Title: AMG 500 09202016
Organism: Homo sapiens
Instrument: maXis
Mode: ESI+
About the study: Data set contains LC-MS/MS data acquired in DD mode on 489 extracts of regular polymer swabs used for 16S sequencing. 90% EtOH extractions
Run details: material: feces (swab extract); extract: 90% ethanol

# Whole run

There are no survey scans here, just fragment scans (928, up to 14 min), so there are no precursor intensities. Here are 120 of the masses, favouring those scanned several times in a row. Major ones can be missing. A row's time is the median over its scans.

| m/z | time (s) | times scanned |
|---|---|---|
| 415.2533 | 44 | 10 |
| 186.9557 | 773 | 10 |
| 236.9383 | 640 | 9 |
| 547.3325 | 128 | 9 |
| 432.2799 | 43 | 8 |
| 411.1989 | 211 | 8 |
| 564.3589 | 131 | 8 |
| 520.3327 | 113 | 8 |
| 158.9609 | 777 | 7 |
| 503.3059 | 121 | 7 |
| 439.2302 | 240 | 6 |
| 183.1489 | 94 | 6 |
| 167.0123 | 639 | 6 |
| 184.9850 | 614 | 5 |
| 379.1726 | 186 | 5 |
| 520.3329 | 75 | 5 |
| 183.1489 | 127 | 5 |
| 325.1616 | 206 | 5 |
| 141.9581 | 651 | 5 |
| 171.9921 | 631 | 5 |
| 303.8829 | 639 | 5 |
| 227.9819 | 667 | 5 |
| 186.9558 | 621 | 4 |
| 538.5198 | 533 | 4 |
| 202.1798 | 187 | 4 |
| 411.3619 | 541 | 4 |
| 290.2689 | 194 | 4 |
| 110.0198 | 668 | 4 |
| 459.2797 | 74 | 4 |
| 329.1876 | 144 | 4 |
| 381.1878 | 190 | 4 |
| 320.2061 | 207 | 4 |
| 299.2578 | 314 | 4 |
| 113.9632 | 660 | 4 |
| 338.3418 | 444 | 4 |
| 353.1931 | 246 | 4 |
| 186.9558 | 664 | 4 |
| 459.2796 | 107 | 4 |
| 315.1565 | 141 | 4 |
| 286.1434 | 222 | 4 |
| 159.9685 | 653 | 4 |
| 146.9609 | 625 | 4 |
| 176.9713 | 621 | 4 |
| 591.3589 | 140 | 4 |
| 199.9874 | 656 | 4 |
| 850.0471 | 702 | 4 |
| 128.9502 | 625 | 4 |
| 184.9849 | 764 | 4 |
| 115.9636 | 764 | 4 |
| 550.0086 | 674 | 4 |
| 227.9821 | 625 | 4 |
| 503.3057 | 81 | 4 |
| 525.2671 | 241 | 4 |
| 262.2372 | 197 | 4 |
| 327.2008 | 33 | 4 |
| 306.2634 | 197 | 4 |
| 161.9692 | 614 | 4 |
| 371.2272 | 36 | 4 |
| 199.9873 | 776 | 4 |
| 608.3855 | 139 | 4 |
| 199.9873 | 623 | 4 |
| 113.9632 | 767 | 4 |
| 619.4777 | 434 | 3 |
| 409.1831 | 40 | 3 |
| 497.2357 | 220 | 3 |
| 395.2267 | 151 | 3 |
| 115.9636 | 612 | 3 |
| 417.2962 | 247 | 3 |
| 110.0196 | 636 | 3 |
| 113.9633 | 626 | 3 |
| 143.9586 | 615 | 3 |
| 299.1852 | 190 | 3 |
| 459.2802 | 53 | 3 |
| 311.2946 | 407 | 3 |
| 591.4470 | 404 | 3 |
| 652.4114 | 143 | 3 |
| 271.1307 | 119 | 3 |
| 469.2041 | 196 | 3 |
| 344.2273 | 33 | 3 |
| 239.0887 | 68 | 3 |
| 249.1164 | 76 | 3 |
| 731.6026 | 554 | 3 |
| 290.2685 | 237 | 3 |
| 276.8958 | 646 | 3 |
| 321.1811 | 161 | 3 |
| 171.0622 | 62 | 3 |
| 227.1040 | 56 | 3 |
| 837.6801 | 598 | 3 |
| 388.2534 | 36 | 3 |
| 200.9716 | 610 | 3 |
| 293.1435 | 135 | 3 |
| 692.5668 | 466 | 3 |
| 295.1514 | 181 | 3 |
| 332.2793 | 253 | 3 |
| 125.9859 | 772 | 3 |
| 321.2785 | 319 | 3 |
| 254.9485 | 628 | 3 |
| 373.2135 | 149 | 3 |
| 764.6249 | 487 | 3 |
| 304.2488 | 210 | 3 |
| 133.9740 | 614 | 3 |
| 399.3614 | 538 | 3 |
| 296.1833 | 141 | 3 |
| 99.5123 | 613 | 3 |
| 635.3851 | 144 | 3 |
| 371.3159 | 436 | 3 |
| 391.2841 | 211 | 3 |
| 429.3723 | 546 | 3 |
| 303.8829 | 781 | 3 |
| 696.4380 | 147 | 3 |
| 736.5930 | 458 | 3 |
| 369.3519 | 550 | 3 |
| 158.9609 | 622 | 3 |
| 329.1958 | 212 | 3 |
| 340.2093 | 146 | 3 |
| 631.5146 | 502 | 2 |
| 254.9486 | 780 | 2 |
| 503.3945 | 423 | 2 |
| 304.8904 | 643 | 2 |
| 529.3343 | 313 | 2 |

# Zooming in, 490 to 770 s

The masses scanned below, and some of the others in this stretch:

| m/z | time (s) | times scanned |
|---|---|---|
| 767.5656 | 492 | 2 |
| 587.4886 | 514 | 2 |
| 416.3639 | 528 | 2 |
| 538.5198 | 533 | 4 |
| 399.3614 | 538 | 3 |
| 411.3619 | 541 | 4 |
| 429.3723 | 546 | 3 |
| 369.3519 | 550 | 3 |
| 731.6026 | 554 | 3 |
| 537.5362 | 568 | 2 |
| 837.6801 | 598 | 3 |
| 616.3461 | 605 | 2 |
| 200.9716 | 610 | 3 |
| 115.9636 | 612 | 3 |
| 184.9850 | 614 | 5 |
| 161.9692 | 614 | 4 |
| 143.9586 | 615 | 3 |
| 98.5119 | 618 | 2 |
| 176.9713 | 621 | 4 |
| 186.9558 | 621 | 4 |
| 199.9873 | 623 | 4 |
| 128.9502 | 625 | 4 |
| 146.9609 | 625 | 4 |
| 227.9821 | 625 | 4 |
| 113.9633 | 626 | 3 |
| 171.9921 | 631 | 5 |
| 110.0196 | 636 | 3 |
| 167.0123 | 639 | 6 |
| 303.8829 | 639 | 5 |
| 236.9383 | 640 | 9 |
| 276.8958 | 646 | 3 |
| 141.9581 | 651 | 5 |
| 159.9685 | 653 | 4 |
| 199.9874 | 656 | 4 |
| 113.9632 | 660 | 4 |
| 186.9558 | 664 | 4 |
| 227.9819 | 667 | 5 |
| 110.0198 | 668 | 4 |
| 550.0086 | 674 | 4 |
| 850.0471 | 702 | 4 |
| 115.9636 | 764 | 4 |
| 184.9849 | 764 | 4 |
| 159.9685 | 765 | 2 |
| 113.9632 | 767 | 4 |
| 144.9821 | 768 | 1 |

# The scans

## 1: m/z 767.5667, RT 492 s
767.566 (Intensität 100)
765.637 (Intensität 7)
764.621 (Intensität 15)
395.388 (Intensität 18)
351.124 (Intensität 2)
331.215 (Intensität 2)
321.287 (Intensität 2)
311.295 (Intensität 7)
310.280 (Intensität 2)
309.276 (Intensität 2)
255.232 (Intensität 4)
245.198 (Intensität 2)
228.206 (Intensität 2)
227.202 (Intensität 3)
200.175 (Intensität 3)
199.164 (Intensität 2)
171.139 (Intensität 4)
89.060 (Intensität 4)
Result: Fragments with one fitting formula: 89.060 C4H9O2+. Commonly read as 89.060 (polyethylene glycol unit), though other structures fit.

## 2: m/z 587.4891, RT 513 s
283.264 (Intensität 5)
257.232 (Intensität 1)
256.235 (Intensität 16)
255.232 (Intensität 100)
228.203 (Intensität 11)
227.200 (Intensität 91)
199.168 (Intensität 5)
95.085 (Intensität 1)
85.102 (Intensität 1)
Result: Fragment formulas: 255.232 C16H31O2+, 227.200 C14H27O2+, 199.168 C12H23O2+. Tentative composition C34H67O7+.

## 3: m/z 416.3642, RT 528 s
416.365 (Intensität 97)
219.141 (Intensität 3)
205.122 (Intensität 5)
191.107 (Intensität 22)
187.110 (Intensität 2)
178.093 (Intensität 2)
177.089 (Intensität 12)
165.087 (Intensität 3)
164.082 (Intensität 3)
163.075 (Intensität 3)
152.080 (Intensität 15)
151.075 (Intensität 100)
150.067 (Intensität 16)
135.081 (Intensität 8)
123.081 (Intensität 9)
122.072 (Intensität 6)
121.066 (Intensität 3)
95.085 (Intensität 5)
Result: Fragments with one fitting formula: 135.081 C9H11O+, 123.081 C8H11O+, 95.085 C7H11+.

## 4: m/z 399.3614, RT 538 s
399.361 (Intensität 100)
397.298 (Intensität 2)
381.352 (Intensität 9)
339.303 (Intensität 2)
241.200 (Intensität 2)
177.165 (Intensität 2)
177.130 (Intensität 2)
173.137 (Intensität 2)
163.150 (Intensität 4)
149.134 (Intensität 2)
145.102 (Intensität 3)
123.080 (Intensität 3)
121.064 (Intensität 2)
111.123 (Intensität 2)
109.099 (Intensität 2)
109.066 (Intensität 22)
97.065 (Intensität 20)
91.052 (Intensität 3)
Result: Ion C28H47O+, likely [M+H]+ of C28H46O; structure open. Class: Steroids and steroid derivatives. This scan alone may not settle the call.
Structure candidates for C28H46O [M+H]+, most likely first: 0.19 CCC(C)CCCC(C)C1CCC2C3CCC4=CC(=O)CCC4(C)C3CCC12C; 0.10 campest-4-en-3-one, CC(C)C(C)CCC(C)C1CCC2C3CCC4=CC(=O)CCC4(C)C3CCC12C; 0.05 CC(C)CCCC(C)C1CCC2C3C(C)CC4=CC(=O)CCC4(C)C3CCC12C; 0.04 CCC(CCCC(C)C)C1CCC2C3CCC4=CC(=O)CCC4(C)C3CCC12C; 0.03 CCC(CCCC1CCC2C3CCC4=CC(=O)CCC4(C)C3CCC12C)C(C)C; 0.59 other

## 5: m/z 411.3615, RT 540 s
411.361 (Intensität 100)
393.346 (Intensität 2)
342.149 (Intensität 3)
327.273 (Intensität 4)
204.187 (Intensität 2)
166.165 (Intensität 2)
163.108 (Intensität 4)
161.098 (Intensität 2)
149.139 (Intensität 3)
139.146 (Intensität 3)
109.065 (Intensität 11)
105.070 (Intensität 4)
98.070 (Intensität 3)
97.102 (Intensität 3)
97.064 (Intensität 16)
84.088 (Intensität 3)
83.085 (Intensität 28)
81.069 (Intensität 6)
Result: Tentative composition C29H47O+. This scan alone may not settle the call.
Structure candidates, most likely first: 0.07 4alpha-methyl-5alpha-ergosta-8,14,24(28)-trien-3beta-ol, C=C(CCC(C)C1CC=C2C3=C(CCC21C)C1(C)CCC(O)C(C)C1CC3)C(C)C as [M+H]+; 0.05 CC(C)C(C)C=CCC(C)C1C=CC2C3CC=C4CC(O)CCC4(C)C3CCC12C as [M+H]+; 0.04 Stigmasta-4,22-dien-3-one, CCC(C=CC(C)C1CCC2C3CCC4=CC(=O)CCC4(C)C3CCC12C)C(C)C as [M+H]+; 0.04 CC(=CCC(C)C1CC1C)C1CCC2C3CC=C4CC(O)CCC4(C)C3CCC12C as [M+H]+; 0.04 C=C(C)C(CC)CCC(C)C1CCC2C3CC=C4C(O)C(O)CCC4(C)C3CCC12C as [M+H-H2O]+; 0.76 other

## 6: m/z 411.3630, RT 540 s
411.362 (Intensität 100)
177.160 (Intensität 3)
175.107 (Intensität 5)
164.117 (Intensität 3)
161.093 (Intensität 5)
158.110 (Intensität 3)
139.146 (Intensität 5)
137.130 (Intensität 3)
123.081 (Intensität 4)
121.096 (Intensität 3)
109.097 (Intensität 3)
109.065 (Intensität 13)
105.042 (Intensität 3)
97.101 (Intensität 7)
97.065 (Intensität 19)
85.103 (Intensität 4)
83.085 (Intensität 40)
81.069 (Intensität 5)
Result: The ion is C29H47O+. This scan alone may not settle the call.
Structure candidates for C29H46O [M+H]+, most likely first: 0.11 CC(C)=C(C)CCC(C)C1CCC2C3C(C)CC4=CC(=O)CCC4(C)C3CCC12C; 0.08 Stigmasta-4,22-dien-3-one, CCC(C=CC(C)C1CCC2C3CCC4=CC(=O)CCC4(C)C3CCC12C)C(C)C; 0.07 C=C(CCC(C)C1CCC2C3CCC4=CC(=O)CCC4(C)C3CCC12C)C(C)(C)C; 0.07 C=C(C)C(C)(C)CCC(C)C1CCC2C3CCC4=CC(=O)CCC4(C)C3CCC12C; 0.05 Stigmasta-4,25-dien-3-one, C=C(C)C(CC)CCC(C)C1CCC2C3CCC4=CC(=O)CCC4(C)C3CCC12C; 0.62 other

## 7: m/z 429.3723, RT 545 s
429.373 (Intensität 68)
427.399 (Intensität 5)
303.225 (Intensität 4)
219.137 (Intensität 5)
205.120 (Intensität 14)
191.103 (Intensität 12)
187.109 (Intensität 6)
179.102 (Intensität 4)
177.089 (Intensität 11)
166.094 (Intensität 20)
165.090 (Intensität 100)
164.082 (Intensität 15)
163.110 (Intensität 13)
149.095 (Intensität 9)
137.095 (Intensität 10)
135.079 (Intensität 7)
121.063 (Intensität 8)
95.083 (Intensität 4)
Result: The ion is C29H49O2+. This scan alone may not settle the call.

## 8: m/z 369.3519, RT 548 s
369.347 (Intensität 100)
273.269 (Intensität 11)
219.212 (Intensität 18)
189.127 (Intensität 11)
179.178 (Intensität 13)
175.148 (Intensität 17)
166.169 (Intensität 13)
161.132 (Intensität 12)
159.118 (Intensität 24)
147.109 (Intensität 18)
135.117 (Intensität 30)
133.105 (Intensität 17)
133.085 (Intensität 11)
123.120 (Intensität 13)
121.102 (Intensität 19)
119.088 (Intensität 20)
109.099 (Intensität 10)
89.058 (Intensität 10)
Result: Fragments with one fitting formula: 161.132 C12H17+, 135.117 C10H15+, 121.102 C9H13+.

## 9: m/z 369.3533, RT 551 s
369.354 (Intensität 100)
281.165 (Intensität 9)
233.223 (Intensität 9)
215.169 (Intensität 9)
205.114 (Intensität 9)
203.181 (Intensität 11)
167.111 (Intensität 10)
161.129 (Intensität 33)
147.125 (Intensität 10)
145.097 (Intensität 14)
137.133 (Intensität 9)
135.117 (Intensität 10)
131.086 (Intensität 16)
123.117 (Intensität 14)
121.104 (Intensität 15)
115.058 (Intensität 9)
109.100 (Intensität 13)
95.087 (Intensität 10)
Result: Fragments with one fitting formula: 135.117 C10H15+, 131.086 C10H11+, 123.117 C9H15+, 109.100 C8H13+.

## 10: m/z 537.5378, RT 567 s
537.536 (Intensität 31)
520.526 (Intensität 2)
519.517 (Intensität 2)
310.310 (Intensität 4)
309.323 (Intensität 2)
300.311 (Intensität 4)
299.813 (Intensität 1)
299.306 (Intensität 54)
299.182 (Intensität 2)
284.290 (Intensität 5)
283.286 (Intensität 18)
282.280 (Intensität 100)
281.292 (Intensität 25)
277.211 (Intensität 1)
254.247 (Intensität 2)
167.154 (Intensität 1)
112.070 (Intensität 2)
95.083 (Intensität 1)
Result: Fragments: 310.310 C20H40NO+, 299.306 C18H39N2O+, 282.280 C18H36NO+, 281.292 C18H37N2+. Tentatively N-[2-(hexadecanoylamino)ethyl]hexadecanamide, CCCCCCCCCCCCCCCC(=O)NCCNC(=O)CCCCCCCCCCCCCCC or a related isomer (C34H68N2O2, [M+H]+). Class: Fatty Acyls.

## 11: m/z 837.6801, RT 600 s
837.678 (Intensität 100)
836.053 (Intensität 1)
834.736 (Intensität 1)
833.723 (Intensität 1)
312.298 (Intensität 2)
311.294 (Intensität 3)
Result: Tentative composition C48H94NaO9+.

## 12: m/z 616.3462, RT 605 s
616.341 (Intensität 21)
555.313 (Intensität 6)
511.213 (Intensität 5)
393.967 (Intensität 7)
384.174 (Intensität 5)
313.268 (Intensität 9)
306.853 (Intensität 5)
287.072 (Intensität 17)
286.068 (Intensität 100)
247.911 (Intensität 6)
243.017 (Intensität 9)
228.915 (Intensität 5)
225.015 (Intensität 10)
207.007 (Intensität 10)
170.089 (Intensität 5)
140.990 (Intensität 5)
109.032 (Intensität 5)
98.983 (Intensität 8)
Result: Ion C27H55NO12P+, likely [M+H]+ of C27H54NO12P; structure open. This scan alone may not settle the call.

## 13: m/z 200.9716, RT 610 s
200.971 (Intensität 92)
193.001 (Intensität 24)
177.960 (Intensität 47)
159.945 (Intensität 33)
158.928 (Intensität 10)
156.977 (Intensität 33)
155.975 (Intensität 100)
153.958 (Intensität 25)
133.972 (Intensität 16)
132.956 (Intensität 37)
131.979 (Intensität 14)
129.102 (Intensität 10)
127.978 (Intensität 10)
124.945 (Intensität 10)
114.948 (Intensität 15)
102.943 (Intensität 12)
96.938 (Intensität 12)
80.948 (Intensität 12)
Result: Reads as inorganic or metal-containing ion.

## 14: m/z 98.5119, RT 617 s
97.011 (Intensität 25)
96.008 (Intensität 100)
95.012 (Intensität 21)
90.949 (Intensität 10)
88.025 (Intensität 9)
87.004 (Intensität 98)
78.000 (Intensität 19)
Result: Not annotated.

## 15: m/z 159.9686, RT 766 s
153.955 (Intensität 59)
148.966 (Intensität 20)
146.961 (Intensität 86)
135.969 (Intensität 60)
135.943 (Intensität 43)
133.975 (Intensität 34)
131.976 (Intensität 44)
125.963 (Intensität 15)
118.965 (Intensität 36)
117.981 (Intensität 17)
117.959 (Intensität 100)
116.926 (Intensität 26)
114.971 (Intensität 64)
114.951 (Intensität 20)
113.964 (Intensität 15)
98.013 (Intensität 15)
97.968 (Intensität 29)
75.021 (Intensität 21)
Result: Reads as inorganic or metal-containing ion.

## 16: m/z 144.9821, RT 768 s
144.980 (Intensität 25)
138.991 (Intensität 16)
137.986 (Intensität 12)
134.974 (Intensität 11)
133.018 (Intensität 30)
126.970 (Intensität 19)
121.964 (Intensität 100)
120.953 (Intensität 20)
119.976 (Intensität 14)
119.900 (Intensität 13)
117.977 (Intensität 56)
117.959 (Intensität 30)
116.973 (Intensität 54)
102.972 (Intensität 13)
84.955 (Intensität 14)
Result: Reads as inorganic or metal-containing ion.

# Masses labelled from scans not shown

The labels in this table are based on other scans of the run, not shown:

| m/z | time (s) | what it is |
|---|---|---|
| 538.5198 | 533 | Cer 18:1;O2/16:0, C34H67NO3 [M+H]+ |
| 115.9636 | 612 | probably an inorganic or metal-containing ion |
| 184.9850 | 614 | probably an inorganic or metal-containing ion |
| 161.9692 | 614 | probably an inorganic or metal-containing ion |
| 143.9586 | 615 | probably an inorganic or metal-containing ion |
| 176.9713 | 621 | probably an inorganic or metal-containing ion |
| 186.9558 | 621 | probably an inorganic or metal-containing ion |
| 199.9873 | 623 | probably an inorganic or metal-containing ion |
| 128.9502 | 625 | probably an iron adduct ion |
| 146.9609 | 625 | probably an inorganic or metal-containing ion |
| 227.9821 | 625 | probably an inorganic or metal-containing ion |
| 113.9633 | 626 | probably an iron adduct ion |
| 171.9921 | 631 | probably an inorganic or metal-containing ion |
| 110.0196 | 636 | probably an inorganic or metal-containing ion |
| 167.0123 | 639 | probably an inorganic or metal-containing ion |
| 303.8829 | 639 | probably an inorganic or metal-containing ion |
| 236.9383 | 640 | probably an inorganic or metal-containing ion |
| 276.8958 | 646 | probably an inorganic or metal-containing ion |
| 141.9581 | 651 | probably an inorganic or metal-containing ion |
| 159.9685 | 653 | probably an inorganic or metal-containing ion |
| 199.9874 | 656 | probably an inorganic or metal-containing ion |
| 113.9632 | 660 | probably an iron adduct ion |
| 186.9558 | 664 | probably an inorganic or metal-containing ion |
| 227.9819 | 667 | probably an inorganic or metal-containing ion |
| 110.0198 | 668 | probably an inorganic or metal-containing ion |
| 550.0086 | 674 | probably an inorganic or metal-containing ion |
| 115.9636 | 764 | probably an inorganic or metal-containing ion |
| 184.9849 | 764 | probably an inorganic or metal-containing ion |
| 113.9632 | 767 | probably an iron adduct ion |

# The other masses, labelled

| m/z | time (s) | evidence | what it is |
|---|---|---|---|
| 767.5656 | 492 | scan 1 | not assigned |
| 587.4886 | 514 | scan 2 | tentatively C34H67O7+ |
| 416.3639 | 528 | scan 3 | not assigned |
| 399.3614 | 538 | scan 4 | probably C28H46O [M+H]+ |
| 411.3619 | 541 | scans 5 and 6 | tentatively C29H47O+ |
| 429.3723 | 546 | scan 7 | probably C29H49O2+ |
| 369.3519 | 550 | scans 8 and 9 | not assigned |
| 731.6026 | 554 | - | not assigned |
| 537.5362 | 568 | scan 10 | tentatively N-[2-(hexadecanoylamino)ethyl]hexadecanamide or an isomer, C34H68N2O2 [M+H]+, usually a lab contaminant |
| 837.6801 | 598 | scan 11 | tentatively C48H94NaO9+ |
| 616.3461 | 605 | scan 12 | probably C27H54NO12P [M+H]+ |
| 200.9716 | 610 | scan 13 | probably an inorganic or metal-containing ion |
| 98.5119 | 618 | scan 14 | not assigned |
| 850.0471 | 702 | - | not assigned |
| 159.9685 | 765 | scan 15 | probably an inorganic or metal-containing ion |
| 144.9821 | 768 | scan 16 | probably an inorganic or metal-containing ion |